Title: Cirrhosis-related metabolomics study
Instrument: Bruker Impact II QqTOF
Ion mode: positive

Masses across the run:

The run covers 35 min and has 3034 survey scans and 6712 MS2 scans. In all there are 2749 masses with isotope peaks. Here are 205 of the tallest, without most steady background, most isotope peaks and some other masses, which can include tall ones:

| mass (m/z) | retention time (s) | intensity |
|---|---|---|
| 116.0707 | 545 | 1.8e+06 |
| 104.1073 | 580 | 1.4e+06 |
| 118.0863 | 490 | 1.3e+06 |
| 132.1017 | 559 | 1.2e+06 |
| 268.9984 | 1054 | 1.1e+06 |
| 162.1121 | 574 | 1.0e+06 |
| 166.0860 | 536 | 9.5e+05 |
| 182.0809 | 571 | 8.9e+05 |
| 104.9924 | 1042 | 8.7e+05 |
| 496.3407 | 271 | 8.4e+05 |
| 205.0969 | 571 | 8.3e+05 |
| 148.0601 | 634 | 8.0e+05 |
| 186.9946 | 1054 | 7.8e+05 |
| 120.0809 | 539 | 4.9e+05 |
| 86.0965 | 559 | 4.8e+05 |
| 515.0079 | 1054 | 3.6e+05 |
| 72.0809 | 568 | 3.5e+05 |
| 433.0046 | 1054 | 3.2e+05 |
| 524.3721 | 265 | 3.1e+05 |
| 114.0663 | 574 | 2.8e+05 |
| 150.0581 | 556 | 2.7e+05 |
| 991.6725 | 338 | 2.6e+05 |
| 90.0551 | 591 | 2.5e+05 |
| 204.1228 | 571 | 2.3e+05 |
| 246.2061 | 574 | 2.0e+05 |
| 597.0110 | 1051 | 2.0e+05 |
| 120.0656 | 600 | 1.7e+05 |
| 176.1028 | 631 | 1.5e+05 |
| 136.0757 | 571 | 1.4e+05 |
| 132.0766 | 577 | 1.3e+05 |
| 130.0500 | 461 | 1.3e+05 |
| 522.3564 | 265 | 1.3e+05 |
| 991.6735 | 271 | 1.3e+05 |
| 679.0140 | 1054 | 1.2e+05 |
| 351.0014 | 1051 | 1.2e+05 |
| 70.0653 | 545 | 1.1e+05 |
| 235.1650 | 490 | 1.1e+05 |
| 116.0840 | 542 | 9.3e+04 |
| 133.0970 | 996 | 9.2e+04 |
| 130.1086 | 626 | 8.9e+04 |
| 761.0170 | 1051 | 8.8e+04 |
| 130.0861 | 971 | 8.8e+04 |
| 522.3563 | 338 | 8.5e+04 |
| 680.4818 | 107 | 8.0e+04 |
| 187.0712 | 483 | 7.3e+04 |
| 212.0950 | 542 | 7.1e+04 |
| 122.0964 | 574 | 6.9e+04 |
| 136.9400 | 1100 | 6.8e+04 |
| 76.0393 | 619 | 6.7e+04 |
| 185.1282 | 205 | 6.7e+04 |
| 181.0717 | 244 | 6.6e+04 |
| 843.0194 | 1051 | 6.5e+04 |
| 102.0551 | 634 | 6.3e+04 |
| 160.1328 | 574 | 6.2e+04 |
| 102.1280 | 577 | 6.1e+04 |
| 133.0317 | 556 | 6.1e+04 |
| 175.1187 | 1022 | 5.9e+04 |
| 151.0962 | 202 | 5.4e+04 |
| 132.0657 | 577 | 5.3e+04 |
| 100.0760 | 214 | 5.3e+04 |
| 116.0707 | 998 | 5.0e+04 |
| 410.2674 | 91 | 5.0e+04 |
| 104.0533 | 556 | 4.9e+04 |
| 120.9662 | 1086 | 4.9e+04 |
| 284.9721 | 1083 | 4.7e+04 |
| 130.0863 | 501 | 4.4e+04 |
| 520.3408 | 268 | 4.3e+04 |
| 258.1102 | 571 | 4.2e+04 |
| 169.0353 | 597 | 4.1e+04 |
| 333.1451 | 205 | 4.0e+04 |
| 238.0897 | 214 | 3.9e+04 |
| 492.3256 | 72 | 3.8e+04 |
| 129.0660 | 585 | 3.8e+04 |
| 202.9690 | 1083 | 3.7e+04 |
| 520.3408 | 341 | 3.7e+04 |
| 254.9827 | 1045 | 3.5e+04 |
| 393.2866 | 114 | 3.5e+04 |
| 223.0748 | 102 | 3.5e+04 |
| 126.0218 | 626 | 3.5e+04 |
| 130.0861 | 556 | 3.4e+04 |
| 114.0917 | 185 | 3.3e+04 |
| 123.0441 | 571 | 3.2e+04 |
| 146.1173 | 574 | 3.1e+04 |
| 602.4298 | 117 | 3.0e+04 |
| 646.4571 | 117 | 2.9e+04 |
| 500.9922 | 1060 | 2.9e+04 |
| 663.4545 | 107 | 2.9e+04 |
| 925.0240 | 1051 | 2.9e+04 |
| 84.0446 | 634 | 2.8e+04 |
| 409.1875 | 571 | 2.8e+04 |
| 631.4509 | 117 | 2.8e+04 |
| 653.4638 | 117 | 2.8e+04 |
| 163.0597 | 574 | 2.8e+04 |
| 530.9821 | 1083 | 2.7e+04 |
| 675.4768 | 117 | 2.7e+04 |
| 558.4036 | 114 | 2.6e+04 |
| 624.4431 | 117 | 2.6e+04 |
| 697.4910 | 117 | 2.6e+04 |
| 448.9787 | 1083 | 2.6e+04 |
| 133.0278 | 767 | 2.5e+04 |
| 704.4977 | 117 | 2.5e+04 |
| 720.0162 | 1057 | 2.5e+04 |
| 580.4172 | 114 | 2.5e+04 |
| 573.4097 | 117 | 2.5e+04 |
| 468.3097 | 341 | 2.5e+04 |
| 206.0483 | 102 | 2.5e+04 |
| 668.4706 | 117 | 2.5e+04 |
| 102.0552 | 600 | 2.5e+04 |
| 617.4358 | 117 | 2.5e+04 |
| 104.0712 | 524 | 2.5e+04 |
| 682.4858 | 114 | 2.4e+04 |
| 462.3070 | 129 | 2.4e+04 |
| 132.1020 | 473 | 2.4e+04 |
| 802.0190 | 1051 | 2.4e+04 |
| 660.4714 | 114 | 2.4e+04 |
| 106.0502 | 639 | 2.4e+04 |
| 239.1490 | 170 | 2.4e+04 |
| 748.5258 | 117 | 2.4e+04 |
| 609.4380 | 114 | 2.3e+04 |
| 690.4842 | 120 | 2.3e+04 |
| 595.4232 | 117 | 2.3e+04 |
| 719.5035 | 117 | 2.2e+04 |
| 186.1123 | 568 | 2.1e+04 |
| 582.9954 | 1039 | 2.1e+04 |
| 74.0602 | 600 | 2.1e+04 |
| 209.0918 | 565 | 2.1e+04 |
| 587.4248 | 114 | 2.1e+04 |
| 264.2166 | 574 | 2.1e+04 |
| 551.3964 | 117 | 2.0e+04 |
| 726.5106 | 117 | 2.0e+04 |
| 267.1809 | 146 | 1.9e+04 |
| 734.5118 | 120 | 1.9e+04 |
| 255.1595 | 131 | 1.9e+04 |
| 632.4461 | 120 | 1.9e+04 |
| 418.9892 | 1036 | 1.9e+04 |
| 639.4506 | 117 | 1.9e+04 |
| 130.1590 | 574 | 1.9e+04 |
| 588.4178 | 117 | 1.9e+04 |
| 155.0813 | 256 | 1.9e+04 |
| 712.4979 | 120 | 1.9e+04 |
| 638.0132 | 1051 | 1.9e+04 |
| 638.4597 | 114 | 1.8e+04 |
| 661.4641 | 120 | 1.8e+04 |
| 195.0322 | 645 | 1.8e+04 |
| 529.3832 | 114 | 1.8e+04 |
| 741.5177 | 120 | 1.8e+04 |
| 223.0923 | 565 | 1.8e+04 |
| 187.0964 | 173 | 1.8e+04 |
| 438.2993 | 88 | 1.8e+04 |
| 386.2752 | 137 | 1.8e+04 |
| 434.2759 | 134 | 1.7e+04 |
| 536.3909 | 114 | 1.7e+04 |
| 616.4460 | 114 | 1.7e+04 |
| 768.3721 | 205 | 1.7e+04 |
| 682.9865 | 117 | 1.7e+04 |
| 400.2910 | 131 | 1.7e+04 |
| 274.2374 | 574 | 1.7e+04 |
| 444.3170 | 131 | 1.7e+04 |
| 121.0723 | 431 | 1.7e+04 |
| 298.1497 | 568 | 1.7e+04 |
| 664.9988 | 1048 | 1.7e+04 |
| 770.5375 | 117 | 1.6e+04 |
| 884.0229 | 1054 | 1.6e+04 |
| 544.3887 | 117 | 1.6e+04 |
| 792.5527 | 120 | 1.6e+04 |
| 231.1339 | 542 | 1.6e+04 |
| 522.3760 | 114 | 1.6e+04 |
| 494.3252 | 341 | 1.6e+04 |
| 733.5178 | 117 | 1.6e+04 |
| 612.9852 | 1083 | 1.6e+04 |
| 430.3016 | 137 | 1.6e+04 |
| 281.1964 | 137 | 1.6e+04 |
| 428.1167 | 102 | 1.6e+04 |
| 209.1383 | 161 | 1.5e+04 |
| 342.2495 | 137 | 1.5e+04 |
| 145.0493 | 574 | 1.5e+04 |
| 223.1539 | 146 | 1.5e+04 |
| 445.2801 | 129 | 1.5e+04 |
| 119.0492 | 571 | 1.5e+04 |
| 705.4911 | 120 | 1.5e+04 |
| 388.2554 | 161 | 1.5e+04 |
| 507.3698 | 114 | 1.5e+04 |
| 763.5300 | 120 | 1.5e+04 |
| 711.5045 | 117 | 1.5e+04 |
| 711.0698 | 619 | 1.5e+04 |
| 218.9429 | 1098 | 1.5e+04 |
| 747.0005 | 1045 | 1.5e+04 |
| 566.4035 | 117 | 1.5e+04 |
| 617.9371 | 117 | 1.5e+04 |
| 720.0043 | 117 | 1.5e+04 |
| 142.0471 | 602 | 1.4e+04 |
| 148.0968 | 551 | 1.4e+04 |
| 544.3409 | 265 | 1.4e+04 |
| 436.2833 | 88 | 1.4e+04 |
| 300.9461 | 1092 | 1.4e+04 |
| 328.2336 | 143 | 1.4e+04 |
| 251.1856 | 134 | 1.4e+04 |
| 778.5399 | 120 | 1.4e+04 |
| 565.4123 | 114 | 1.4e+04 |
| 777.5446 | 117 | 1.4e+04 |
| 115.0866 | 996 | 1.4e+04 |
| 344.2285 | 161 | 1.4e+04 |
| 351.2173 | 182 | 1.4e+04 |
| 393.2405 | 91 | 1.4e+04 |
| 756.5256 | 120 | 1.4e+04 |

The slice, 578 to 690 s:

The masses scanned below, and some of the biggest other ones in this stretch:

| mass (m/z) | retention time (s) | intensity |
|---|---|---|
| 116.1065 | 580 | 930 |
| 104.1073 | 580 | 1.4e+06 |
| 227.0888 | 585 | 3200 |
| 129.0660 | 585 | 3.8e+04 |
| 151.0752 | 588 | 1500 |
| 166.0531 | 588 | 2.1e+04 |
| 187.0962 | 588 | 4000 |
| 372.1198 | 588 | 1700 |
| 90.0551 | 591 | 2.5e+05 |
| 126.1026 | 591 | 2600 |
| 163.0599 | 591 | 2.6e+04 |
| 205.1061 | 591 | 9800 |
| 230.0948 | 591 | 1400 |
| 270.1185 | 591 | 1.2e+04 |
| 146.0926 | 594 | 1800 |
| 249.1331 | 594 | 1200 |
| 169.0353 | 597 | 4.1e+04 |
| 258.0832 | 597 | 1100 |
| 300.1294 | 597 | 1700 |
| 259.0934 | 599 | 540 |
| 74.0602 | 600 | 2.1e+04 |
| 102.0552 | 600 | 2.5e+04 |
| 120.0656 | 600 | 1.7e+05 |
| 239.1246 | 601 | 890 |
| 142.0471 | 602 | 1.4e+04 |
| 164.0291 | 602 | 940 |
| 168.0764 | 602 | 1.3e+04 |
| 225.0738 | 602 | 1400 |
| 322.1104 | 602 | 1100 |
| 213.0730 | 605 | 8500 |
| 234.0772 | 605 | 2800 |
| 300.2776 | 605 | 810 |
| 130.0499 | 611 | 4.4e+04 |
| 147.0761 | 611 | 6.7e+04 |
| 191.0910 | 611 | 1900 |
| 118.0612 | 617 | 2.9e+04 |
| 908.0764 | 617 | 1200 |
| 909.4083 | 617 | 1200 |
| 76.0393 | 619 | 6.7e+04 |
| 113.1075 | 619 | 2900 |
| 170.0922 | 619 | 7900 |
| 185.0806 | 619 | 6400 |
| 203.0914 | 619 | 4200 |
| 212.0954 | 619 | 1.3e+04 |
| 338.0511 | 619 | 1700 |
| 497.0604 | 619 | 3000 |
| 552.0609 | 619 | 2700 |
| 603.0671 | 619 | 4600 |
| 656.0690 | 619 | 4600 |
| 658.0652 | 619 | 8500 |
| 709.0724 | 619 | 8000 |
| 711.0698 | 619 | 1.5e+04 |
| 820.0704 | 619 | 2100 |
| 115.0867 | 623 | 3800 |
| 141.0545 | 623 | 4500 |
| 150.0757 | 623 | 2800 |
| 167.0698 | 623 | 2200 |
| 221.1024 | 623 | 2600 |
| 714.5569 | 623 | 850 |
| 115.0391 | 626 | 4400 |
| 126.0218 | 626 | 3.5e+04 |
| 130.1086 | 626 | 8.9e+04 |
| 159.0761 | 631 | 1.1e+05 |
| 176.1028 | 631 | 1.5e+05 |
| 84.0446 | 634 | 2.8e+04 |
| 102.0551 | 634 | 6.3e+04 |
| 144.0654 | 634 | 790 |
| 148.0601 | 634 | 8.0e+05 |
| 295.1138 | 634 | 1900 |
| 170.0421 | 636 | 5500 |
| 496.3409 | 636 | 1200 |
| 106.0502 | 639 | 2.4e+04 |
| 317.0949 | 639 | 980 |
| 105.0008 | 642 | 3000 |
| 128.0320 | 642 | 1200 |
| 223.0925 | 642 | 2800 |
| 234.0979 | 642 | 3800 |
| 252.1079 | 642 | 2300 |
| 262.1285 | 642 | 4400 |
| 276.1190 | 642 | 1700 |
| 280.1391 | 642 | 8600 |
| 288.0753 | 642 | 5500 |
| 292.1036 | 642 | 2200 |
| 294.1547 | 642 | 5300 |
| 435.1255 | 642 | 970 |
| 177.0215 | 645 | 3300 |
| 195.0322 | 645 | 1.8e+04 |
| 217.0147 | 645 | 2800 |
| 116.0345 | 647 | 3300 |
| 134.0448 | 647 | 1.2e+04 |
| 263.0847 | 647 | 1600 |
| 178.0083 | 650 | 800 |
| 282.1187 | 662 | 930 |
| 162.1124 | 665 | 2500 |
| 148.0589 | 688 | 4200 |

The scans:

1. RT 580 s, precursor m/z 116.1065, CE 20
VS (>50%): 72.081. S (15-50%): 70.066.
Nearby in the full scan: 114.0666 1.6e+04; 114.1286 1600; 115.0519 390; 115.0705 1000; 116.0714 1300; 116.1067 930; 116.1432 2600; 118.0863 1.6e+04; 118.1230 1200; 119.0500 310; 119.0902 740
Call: Ion formula C6H14NO+; adduct and structure open. The spectrum may be mixed.
Assigned peaks: 70.066 = C4H8N+ (C2H6O lost); 72.081 = C4H10N+ (C2H4O lost)

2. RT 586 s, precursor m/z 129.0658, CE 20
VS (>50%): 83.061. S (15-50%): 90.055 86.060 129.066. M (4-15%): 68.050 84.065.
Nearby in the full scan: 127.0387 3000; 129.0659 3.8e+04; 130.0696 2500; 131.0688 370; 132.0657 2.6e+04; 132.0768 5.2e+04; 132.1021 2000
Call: Likely formula C5H8N2O2 ([M+H]+, ion C5H9N2O2+). Likely class: Carboxylic acids and derivatives.
Assigned peaks: 68.050 = C4H6N+ (CH3NO2 lost); 83.061 = C4H7N2+ (CH2O2 lost); 86.060 = C4H8NO+ (HNCO lost); 90.055 = C3H8NO2+ (C2HN lost); 129.066 = C5H9N2O2+ (precursor)
Ranked candidates for C5H8N2O2 [M+H]+: 0.21 2-Amino-4-cyanobutanoic acid, N#CCCC(N)C(=O)O; 0.07 1,4,5,6-tetrahydropyridazine-6-carboxylic acid, O=C(O)C1CCC=NN1; 0.05 3-methyl-4,5-dihydro-1H-pyrazole-5-carboxylic acid, CC1=NNC(C(=O)O)C1; 0.67 none of these

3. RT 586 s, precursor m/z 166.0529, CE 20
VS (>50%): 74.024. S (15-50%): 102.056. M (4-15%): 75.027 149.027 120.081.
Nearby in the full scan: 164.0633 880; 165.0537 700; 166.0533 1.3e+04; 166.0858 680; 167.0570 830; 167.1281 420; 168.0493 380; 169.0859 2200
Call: Methionine sulfoxide, C5H11NO3S, [M+H]+, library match (level 2). SMILES CS(=O)CCC(N)C(=O)O. Belongs to Carboxylic acids and derivatives.
Assigned peaks: 74.024 = C2H4NO2+ (C3H8OS lost); 102.056 = C4H8NO2+ from *CCC(N)C(=O)O; 149.027 = C5H9O3S+ (NH3 lost)

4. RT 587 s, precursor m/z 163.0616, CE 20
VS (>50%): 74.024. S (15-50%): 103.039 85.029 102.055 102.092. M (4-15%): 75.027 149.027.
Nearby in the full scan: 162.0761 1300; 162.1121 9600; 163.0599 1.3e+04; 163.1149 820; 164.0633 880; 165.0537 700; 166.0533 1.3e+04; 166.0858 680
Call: Ion formula C6H11O5+; adduct and structure open. This ion alone may not settle the call.

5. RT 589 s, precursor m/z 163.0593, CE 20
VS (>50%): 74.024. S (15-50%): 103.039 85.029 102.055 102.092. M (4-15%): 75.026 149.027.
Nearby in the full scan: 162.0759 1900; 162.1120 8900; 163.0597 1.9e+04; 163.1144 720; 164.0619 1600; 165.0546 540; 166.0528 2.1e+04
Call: Ion formula C6H11O5+; adduct and structure open. This ion alone may not settle the call. Much of the strong signal is not assigned to this ion.

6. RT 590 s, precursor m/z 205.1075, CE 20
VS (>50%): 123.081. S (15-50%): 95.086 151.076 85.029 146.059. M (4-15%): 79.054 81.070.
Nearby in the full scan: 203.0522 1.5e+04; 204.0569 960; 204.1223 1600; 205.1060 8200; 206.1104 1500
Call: Likely formula C9H16O5 ([M+H]+, ion C9H17O5+). A better scan would help confirm this.
Assigned peaks: 79.054 = C6H7+; 81.070 = C6H9+ (C3H8O5 lost); 85.029 = C4H5O2+ (C5H12O3 lost); 95.086 = C7H11+ (C2H6O5 lost); 123.081 = C8H11O+; 151.076 = C9H11O2+ (3 H2O lost)
Ranked candidates for C9H16O5 [M+H]+: 0.13 4-hydroxynonanedioic acid, O=C(O)CCCCC(O)CCC(=O)O; 0.07 3-hydroxynonanedioic acid, O=C(O)CCCCCC(O)CC(=O)O (in silico); 0.06 2-hydroxynonanedioic acid, O=C(O)CCCCCCC(O)C(=O)O; 0.74 none of these

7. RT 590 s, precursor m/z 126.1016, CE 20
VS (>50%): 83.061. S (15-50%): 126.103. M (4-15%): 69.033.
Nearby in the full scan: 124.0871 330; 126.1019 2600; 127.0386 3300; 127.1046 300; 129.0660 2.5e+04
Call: Likely formula C6H11N3 ([M+H]+, ion C6H12N3+).
Assigned peaks: 83.061 = C4H7N2+ (C2H5N lost); 126.103 = C6H12N3+ (precursor)

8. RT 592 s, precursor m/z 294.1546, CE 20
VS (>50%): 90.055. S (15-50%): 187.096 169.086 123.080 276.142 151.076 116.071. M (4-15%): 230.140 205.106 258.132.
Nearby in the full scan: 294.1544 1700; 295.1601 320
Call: Tentative composition C12H24NO7+.
Assigned peaks: 90.055 = C3H8NO2+; 116.071 = C5H10NO2+ (C7H14O5 lost); 123.080 = C8H11O+; 151.076 = C9H11O2+; 169.086 = C9H13O3+; 187.096 = C9H15O4+ (C3H9NO3 lost); 205.106 = C9H17O5+ (C3H7NO2 lost); 230.140 = C11H20NO4+ (CH2O2 + H2O lost); 258.132 = C12H20NO5+ (2 H2O lost); 276.142 = C12H22NO6+ (H2O lost)

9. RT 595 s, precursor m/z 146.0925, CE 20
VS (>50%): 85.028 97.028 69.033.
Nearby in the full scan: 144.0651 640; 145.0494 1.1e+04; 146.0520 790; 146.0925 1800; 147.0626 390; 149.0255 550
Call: Likely formula C5H11N3O2 ([M+H]+, ion C5H12N3O2+).
Assigned peaks: 69.033 = C4H5O+ (CH7N3O lost); 85.028 = C4H5O2+ (CH7N3 lost)

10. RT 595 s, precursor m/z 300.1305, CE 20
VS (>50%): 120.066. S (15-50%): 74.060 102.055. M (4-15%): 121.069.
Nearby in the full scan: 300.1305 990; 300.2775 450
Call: Mass differences fit C6H12O6 to 120.066. Small ions: 102.055 C4H8NO2+, 74.060 C3H8NO+.

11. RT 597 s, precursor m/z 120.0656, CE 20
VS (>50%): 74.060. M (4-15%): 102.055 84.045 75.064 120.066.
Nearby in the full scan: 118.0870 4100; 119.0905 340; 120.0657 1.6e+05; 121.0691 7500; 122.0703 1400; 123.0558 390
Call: Ion formula C4H10NO3+; adduct and structure open. Likely class: Carboxylic acids and derivatives.
Assigned peaks: 74.060 = C3H8NO+ (CH2O2 lost); 84.045 = C4H6NO+ (2 H2O lost); 102.055 = C4H8NO2+ (H2O lost); 120.066 = C4H10NO3+ (precursor)

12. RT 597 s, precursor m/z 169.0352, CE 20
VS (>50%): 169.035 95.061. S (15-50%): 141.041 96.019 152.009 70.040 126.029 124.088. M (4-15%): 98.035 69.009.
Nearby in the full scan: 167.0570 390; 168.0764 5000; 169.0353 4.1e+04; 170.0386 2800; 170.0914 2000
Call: Ion formula C5H5N4O3+; adduct and structure open. Likely class: Imidazopyrimidines. A better scan would help confirm this.
Assigned peaks: 69.009 = C2HN2O+ (C3H4N2O2 lost); 96.019 = C3H2N3O+ (C2H3NO2 lost); 98.035 = C3H4N3O+ (C2HNO2 lost); 126.029 = C4H4N3O2+ (HNCO lost); 141.041 = C4H5N4O2+ (CO lost); 169.035 = C5H5N4O3+ (precursor)

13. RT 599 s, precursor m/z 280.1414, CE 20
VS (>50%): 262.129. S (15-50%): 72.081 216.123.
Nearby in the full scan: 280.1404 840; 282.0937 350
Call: Tentatively N6-Ethyl-deoxyadenosine, CCNc1ncnc2c1ncn2C1CC(O)C(CO)O1 or a related isomer (C12H17N5O3, [M+H]+). This spectrum alone may not be enough to confirm it.
Assigned peaks: 72.081 = C4H10N+; 216.123 = C11H14N5+ (CH2O2 + H2O lost); 262.129 = C12H16N5O2+ (H2O lost)
Ranked candidates for C12H17N5O3 [M+H]+: 0.42 N6-Ethyl-deoxyadenosine, CCNc1ncnc2c1ncn2C1CC(O)C(CO)O1; 0.05 CN(C)c1ncnc2c1ncn2C1CC(O)C(CO)O1; 0.53 none of these

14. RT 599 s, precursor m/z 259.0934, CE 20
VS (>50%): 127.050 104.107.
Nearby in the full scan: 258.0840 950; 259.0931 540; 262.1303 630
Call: Likely formula C10H14N2O6 ([M+H]+, ion C10H15N2O6+). A better scan would help confirm this.
Assigned peaks: 127.050 = C5H7N2O2+ (C5H8O4 lost)
Ranked candidates for C10H14N2O6 [M+H]+: 0.41 Imidazoleacetic acid riboside, O=C(O)Cc1cn(C2OC(CO)C(O)C2O)cn1; 0.59 none of these

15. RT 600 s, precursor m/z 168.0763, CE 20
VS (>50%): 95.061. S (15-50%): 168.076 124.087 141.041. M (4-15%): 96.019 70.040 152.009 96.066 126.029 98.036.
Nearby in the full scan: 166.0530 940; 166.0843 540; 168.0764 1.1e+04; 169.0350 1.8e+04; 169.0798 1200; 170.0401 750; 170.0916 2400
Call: [M+H]+ of C7H9N3O2, probably Spinacine, O=C(O)C1Cc2[nH]cnc2CN1. Likely class: Carboxylic acids and derivatives.
Assigned peaks: 95.061 = C5H7N2+ (C2H3NO2 lost); 96.019 = C3H2N3O+ (C4H8O lost); 98.036 = C3H4N3O+ (C4H6O lost); 124.087 = C6H10N3+ (CO2 lost); 126.029 = C4H4N3O2+ (C3H6 lost); 168.076 = C7H10N3O2+ (precursor)
Ranked candidates for C7H9N3O2 [M+H]+: 0.81 Spinacine, O=C(O)C1Cc2[nH]cnc2CN1; 0.19 none of these

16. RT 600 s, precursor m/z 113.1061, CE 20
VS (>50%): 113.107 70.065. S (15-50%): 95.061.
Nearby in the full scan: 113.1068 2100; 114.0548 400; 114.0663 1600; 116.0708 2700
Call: Ion formula C6H13N2+; adduct and structure open.
Assigned peaks: 70.065 = C4H8N+ (C2H5N lost); 113.107 = C6H13N2+ (precursor)

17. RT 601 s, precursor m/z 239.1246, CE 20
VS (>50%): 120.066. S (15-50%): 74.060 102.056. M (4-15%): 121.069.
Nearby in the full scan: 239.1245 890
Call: Ion formula C8H19N2O6+; adduct and structure open. Likely class: Carboxylic acids and derivatives.
Assigned peaks: 74.060 = C3H8NO+ (C5H11NO5 lost); 102.056 = C4H8NO2+ (C4H11NO4 lost); 120.066 = C4H10NO3+ (C4H9NO3 lost)

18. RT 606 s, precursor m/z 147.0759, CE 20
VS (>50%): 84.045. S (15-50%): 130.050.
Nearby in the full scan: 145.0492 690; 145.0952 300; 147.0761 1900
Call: Likely formula C5H10N2O3 ([M+H]+, ion C5H11N2O3+).
Assigned peaks: 84.045 = C4H6NO+ (CH5NO2 lost); 130.050 = C5H8NO3+ (NH3 lost)
Ranked candidates for C5H10N2O3 [M+H]+: 0.44 Glutamine, NC(=O)CCC(N)C(=O)O; 0.56 none of these

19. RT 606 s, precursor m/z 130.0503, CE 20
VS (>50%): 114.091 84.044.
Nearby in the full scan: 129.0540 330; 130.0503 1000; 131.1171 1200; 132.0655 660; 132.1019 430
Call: Elutes with scan 18, and together they fit one molecule, C5H10N2O3, as [M+H]+ there and [M+H-NH3]+ here. That would make the ion C5H8NO3+.

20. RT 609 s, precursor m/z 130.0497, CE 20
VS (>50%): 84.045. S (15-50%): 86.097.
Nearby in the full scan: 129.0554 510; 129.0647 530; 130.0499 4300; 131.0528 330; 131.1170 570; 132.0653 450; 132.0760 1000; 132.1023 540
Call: Appears at about the same time as scan 18, and the two masses fit one molecule, C5H10N2O3, as [M+H]+ there and [M+H-NH3]+ here. The ion is then C5H8NO3+.
Assigned peaks: 84.045 = C4H6NO+ (CH2O2 lost)

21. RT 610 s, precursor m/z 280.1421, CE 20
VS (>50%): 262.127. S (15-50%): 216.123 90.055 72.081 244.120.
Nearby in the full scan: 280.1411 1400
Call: Likely formula C11H21NO7 ([M+H]+, ion C11H22NO7+). A better scan would help confirm this.
Assigned peaks: 72.081 = C4H10N+; 90.055 = C3H8NO2+ (C8H14O5 lost); 216.123 = C10H18NO4+ (CH2O2 + H2O lost); 244.120 = C11H18NO5+ (2 H2O lost); 262.127 = C11H20NO6+ (H2O lost)
Ranked candidates for C11H21NO7 [M+H]+: 0.11 N-(1-Deoxy-1-fructosyl)valine, CC(C)C(NCC1(O)OC(CO)C(O)C1O)C(=O)O; 0.06 CC(C)C(NCC(=O)C(O)C(O)C(O)CO)C(=O)O; 0.05 N-(1-deoxy-fructopyranos-1-yl)-valine betaine, CC(C)C(NCC1(O)OCC(O)C(O)C1O)C(=O)O; 0.78 none of these

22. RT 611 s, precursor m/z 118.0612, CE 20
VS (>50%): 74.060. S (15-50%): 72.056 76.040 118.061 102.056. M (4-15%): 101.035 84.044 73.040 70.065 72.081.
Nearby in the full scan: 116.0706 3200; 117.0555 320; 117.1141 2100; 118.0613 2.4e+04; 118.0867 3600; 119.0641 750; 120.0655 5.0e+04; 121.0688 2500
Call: Likely formula C3H7N3O2 ([M+H]+, ion C3H8N3O2+).

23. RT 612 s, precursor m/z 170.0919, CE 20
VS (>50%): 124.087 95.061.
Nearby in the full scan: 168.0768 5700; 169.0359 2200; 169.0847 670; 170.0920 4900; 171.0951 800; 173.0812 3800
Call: Likely formula C7H11N3O2 ([M+H]+, ion C7H12N3O2+). A better scan would help confirm this.
Assigned peaks: 95.061 = C5H7N2+ (C2H5NO2 lost); 124.087 = C6H10N3+ (CH2O2 lost)

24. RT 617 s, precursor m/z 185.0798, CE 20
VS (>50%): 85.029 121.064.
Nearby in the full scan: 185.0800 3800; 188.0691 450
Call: Likely formula C9H12O4 ([M+H]+, ion C9H13O4+). A better scan would help confirm this.
Assigned peaks: 85.029 = C4H5O2+ (C5H8O2 lost); 121.064 = C8H9O+ (CH2O2 + H2O lost)

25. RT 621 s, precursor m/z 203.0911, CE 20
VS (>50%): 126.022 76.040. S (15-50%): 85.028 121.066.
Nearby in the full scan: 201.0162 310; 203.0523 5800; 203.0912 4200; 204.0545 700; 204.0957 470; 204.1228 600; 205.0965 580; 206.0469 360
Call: Ion formula C9H15O5+; adduct and structure open. This ion alone may not settle the call. Much of the strong signal is not assigned to this ion. The spectrum may be mixed.

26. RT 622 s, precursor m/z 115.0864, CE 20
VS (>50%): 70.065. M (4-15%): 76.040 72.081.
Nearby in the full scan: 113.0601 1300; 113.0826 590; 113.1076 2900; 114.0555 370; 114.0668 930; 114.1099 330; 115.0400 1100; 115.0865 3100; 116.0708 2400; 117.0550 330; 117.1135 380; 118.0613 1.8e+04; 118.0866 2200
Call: Ion formula C5H11N2O+; adduct and structure open. May be an in-source fragment.
Assigned peaks: 70.065 = C4H8N+ (CH3NO lost); 72.081 = C4H10N+ (HNCO lost)

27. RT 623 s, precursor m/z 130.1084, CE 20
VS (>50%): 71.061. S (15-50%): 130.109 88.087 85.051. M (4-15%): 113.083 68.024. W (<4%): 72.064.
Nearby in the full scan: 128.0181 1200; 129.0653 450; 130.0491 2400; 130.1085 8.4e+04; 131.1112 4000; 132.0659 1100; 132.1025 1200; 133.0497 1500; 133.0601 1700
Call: Likely formula C4H11N5 ([M+H]+, ion C4H12N5+). Likely class: Organonitrogen compounds.
Assigned peaks: 71.061 = C3H7N2+ (CH5N3 lost); 88.087 = C3H10N3+ (CH2N2 lost); 113.083 = C4H9N4+ (NH3 lost); 130.109 = C4H12N5+ (precursor)

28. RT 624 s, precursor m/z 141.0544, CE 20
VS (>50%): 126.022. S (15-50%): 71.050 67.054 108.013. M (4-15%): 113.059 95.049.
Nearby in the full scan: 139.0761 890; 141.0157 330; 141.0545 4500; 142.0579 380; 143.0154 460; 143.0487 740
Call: Ion formula C7H9O3+; adduct and structure open. This ion alone may not settle the call. Much of the strong signal is not assigned to this ion.

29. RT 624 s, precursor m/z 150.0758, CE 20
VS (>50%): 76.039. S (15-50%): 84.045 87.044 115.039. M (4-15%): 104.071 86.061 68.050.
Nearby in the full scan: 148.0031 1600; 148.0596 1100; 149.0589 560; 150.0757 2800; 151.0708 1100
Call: Likely formula C5H11NO4 ([M+H]+, ion C5H12NO4+). Likely class: Carboxylic acids and derivatives.
Assigned peaks: 68.050 = C4H6N+; 76.039 = C2H6NO2+ (C3H6O2 lost); 84.045 = C4H6NO+; 86.061 = C4H8NO+ (CH2O2 + H2O lost); 87.044 = C4H7O2+ (CH5NO2 lost); 104.071 = C4H10NO2+ (CH2O2 lost); 115.039 = C5H7O3+ (H2O + NH3 lost)
Ranked candidates for C5H11NO4 [M+H]+: 0.41 2-[[(2R)-1,1-dihydroxypropan-2-yl]amino]acetic acid, CC(NCC(=O)O)C(O)O; 0.08 1,3-dihydroxypropan-2-yl 2-aminoacetate, NCC(=O)OC(CO)CO; 0.04 2-amino-4,4-dihydroxy-3-methylbutanoic acid, CC(C(O)O)C(N)C(=O)O; 0.47 none of these

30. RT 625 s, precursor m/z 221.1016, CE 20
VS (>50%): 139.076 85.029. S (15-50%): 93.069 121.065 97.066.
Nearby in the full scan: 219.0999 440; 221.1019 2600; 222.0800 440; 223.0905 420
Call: Likely formula C9H16O6 ([M+H]+, ion C9H17O6+).
Assigned peaks: 85.029 = C4H5O2+ (C5H12O4 lost); 93.069 = C7H9+; 97.066 = C6H9O+ (C3H8O5 lost); 121.065 = C8H9O+; 139.076 = C8H11O2+

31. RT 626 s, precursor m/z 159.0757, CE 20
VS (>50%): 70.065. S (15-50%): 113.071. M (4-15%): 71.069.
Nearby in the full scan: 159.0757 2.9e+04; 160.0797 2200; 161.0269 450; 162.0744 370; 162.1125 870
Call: Likely formula C6H10N2O3 ([M+H]+, ion C6H11N2O3+).
Assigned peaks: 70.065 = C4H8N+ (C2H3NO3 lost); 113.071 = C5H9N2O+ (CH2O2 lost)

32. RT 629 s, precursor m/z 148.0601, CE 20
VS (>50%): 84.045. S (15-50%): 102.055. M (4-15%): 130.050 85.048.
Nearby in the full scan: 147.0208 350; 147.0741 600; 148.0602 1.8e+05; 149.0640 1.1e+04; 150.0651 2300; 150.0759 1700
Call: Level 2: glutamic acid | C5H9NO4 | [M+H]+ | NC(CCC(=O)O)C(=O)O Stereochemistry is not determined. Belongs to Carboxylic acids and derivatives.
Assigned peaks: 84.045 = C4H6NO+ (CH2O2 + H2O lost); 102.055 = C4H8NO2+ (CH2O2 lost); 130.050 = C5H8NO3+ (H2O lost)

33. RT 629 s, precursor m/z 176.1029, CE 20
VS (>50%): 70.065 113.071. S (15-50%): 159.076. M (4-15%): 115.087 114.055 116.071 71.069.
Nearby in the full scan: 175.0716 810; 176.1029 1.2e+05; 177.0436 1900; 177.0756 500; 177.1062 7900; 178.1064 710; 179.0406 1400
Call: [M+H]+, C6H13N3O3, NC(=O)NCCCC(N)C(=O)O, Citrulline [level 2] Stereochemistry is not determined. Belongs to Carboxylic acids and derivatives.
Assigned peaks: 70.065 = C4H8N+ (C2H6N2O3 lost); 113.071 = C5H9N2O+ (CH5NO2 lost); 114.055 = C5H8NO2+ (CH6N2O lost); 115.087 = C5H11N2O+ (CH3NO2 lost); 116.071 = C5H10NO2+ from *CCCC(N)C(=O)O; 159.076 = C6H11N2O3+ (NH3 lost)

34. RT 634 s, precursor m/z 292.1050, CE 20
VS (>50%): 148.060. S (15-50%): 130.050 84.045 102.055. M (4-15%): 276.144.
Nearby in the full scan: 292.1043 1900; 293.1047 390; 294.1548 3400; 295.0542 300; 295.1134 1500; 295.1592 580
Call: Tentative formulas, best first: C11H18NO8+, score 0.15. Mass differences fit C6H10O5 to 130.050. Small ions: 102.055 C4H8NO2+.

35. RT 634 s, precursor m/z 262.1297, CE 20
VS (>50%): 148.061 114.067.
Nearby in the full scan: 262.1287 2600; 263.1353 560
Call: This mass peaks at the same time as that of scan 13, and together they fit one molecule, C12H17N5O3, as [M+H]+ there and [M+H-H2O]+ here. From this scan alone: Likely formula C11H21NO7 ([M+H-H2O]+, ion C11H20NO6+). Likely class: Carboxylic acids and derivatives. This ion alone may not settle the call.
Assigned peaks: 148.061 = C5H10NO4+ (C6H10O2 lost)

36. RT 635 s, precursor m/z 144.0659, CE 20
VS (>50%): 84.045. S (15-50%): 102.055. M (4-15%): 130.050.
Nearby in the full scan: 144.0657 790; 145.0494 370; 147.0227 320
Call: Likely formula C6H9NO3 ([M+H]+, ion C6H10NO3+).
Assigned peaks: 84.045 = C4H6NO+ (C2H4O2 lost); 102.055 = C4H8NO2+ (C2H2O lost); 130.050 = C5H8NO3+ (CH2 lost)

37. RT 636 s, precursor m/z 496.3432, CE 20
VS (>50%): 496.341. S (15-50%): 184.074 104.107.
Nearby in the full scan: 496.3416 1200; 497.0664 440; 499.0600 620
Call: Tentative composition C24H51NO7P+. Likely class: Glycerophospholipids.
Assigned peaks: 104.107 = C5H14NO+; 184.074 = C5H15NO4P+; 496.341 = C24H51NO7P+ (precursor)

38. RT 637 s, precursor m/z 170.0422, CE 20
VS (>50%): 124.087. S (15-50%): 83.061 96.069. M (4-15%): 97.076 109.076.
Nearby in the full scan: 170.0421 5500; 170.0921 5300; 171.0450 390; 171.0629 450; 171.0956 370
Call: Elutes with scan 32, and the two masses fit one molecule, C5H9NO4, as [M+H]+ there and [M+Na]+ here. So this ion is probably C5H9NNaO4+.

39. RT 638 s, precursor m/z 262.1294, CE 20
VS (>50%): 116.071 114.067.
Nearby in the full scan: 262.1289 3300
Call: This mass peaks at the same time as that of scan 13, and together they fit one molecule, C12H17N5O3, as [M+H]+ there and [M+H-H2O]+ here. Without that clue: Likely formula C11H21NO7 ([M+H-H2O]+, ion C11H20NO6+). Likely class: Carboxylic acids and derivatives. This ion alone may not settle the call.
Assigned peaks: 116.071 = C5H10NO2+ (C6H10O4 lost)

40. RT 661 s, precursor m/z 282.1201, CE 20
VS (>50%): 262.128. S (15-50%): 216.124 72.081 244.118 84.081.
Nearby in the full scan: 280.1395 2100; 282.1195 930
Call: Small ions: 84.081 C5H10N+, 72.081 C4H10N+.

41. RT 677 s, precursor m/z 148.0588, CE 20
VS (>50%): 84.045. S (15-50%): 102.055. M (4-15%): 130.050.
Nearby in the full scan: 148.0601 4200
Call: Best structure, with high confidence: glutamic acid, NC(CCC(=O)O)C(=O)O (C5H9NO4, [M+H]+). Likely class: Carboxylic acids and derivatives.
Assigned peaks: 84.045 = C4H6NO+ (CH2O2 + H2O lost); 102.055 = C4H8NO2+ (CH2O2 lost); 130.050 = C5H8NO3+ (H2O lost)
Ranked candidates for C5H9NO4 [M+H]+: 0.94 glutamic acid, NC(CCC(=O)O)C(=O)O; 0.06 none of these

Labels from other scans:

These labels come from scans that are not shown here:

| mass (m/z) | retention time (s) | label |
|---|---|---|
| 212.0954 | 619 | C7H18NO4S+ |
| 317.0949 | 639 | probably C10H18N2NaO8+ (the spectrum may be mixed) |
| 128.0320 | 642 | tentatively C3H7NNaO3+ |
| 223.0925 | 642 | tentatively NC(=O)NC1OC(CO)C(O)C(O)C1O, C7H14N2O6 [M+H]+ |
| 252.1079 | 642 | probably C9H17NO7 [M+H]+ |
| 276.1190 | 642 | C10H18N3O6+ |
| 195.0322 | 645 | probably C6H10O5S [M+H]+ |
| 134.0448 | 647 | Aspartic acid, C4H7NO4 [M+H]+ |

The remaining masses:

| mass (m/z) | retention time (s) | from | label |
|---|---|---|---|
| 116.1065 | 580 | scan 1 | C6H14NO+ (the spectrum may be mixed) |
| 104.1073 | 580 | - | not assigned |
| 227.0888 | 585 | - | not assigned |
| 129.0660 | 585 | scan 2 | probably C5H8N2O2 [M+H]+ |
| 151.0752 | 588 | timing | probably an in-source fragment of the molecule that gives 205.1061 (C9H16O5) |
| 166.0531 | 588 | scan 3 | putatively Methionine sulfoxide, C5H11NO3S [M+H]+ |
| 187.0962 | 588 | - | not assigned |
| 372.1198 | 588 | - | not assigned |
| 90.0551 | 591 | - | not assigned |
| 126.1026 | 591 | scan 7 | probably C6H11N3 [M+H]+ |
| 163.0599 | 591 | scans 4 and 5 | probably C6H11O5+ |
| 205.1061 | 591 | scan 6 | probably C9H16O5 [M+H]+ |
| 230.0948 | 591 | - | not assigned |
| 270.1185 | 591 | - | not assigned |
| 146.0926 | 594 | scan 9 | probably C5H11N3O2 [M+H]+ |
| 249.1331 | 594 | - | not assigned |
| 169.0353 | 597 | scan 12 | probably C5H5N4O3+ |
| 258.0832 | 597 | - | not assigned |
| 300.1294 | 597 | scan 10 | not assigned |
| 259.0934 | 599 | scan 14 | probably C10H14N2O6 [M+H]+ |
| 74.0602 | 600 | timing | probably an in-source fragment of the molecule that gives 120.0656 (C4H9NO3) |
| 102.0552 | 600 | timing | probably [M+H-H2O]+ of the molecule that gives 120.0656 (C4H9NO3) |
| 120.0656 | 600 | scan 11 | C4H10NO3+, which with 142.0471, 102.0552, 164.0291 and 74.0602 fits [M+H]+ of C4H9NO3 |
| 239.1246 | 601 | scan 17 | C8H19N2O6+ |
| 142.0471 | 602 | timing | probably [M+Na]+ of the molecule that gives 120.0656 (C4H9NO3) |
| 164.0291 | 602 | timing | probably [M+2Na-H]+ of the molecule that gives 120.0656 (C4H9NO3) |
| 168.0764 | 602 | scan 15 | likely Spinacine, C7H9N3O2 [M+H]+ |
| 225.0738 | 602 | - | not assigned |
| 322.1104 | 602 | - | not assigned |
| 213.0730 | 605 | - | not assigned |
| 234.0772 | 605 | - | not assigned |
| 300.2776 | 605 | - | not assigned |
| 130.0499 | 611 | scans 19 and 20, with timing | probably [M+H-NH3]+ of the molecule that gives 147.0761 (C5H10N2O3) |
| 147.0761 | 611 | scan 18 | probably C5H10N2O3 [M+H]+ |
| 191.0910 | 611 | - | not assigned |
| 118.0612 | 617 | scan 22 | probably C3H7N3O2 [M+H]+ |
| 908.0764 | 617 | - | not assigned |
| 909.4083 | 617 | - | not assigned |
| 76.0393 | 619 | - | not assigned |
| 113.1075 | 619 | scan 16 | C6H13N2+ |
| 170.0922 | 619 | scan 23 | probably C7H11N3O2 [M+H]+ |
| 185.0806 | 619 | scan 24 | probably C9H12O4 [M+H]+ |
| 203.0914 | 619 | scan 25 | probably C9H15O5+ (the spectrum may be mixed) |
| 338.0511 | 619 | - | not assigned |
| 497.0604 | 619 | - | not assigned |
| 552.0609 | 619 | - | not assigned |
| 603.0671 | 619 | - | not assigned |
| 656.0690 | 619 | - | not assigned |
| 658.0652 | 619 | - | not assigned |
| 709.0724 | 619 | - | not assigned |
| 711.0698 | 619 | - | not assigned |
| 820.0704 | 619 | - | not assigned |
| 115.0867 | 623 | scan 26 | C5H11N2O+ |
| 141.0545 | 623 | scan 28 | probably C7H9O3+ (the spectrum may be mixed) |
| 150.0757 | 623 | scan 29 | probably C5H11NO4 [M+H]+ |
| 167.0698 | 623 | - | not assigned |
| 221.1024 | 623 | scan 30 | probably C9H16O6 [M+H]+ |
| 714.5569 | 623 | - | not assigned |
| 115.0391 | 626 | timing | probably an in-source fragment of the molecule that gives 150.0757 (C5H11NO4) |
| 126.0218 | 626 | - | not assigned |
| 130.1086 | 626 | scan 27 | probably C4H11N5 [M+H]+ |
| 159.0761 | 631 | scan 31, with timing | probably [M+H-NH3]+ of the molecule that gives 176.1028 (putatively Citrulline) |
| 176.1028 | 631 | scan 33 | putatively Citrulline, C6H13N3O3 [M+H]+ |
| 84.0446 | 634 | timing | probably an in-source fragment of the molecule that gives 148.0601 (putatively glutamic acid) |
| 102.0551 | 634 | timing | probably an in-source fragment of the molecule that gives 148.0601 (putatively glutamic acid) |
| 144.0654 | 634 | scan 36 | probably C6H9NO3 [M+H]+ |
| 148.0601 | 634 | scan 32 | putatively glutamic acid, C5H9NO4 [M+H]+ |
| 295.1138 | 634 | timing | probably [2M+H]+ of the molecule that gives 148.0601 (putatively glutamic acid) |
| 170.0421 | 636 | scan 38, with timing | probably [M+Na]+ of the molecule that gives 148.0601 (putatively glutamic acid) |
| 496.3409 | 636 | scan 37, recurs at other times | tentatively C24H51NO7P+ (perhaps background, or a peak's tail) |
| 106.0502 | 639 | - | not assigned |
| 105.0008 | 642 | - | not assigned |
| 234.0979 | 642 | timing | probably [M+H-H2O]+ of the molecule that gives 252.1079 (C9H17NO7) |
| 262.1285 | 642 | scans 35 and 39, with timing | probably C11H21NO7 [M+H-H2O]+, though it may just be [M+H-H2O]+ of the molecule that gives 280.1391 (tentatively N6-Ethyl-deoxyadenosine or an isomer) |
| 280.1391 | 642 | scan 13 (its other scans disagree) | tentatively N6-Ethyl-deoxyadenosine or an isomer, C12H17N5O3 [M+H]+ |
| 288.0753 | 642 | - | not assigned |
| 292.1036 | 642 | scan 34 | not assigned |
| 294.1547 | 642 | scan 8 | tentatively C12H24NO7+ |
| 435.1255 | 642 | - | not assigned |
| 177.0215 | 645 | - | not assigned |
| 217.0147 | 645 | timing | probably [M+Na]+ of the molecule that gives 195.0322 (C6H10O5S) |
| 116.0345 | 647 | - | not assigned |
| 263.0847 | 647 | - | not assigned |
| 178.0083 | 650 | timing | probably [M+2Na-H]+ of the molecule that gives 134.0448 (Aspartic acid) |
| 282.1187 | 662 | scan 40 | not assigned |
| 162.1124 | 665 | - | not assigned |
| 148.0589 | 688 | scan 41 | glutamic acid, C5H9NO4 [M+H]+ |

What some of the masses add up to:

- At 591 s, 2 masses probably come from one molecule, C9H16O5: 205.1061 [M+H]+ and 151.0752 fragment.
- At 600 s, 5 masses probably come from one molecule, C4H9NO3: 120.0656 [M+H]+, 142.0471 [M+Na]+, 102.0552 [M+H-H2O]+, 164.0291 [M+2Na-H]+ and 74.0602 fragment.
- At 611 s, 2 masses probably come from one molecule, C5H10N2O3: 147.0761 [M+H]+ and 130.0499 [M+H-NH3]+.
- At 623 s, 2 masses probably come from one molecule, C5H11NO4: 150.0757 [M+H]+ and 115.0391 fragment.
- At 631 s, 2 masses probably come from one molecule, putatively Citrulline (C6H13N3O3): 176.1028 [M+H]+ and 159.0761 [M+H-NH3]+.
- At 634 s, 5 masses probably come from one molecule, putatively glutamic acid (C5H9NO4): 148.0601 [M+H]+, 170.0421 [M+Na]+, 295.1138 [2M+H]+, 84.0446 fragment and 102.0551 fragment.
- At 642 s, 2 masses probably come from one molecule, C9H17NO7: 252.1079 [M+H]+ and 234.0979 [M+H-H2O]+.
- At 645 s, 2 masses probably come from one molecule, C6H10O5S: 195.0322 [M+H]+ and 217.0147 [M+Na]+.
- At 647 s, 2 masses probably come from one molecule, Aspartic acid (C4H7NO4): 134.0448 [M+H]+ and 178.0083 [M+2Na-H]+.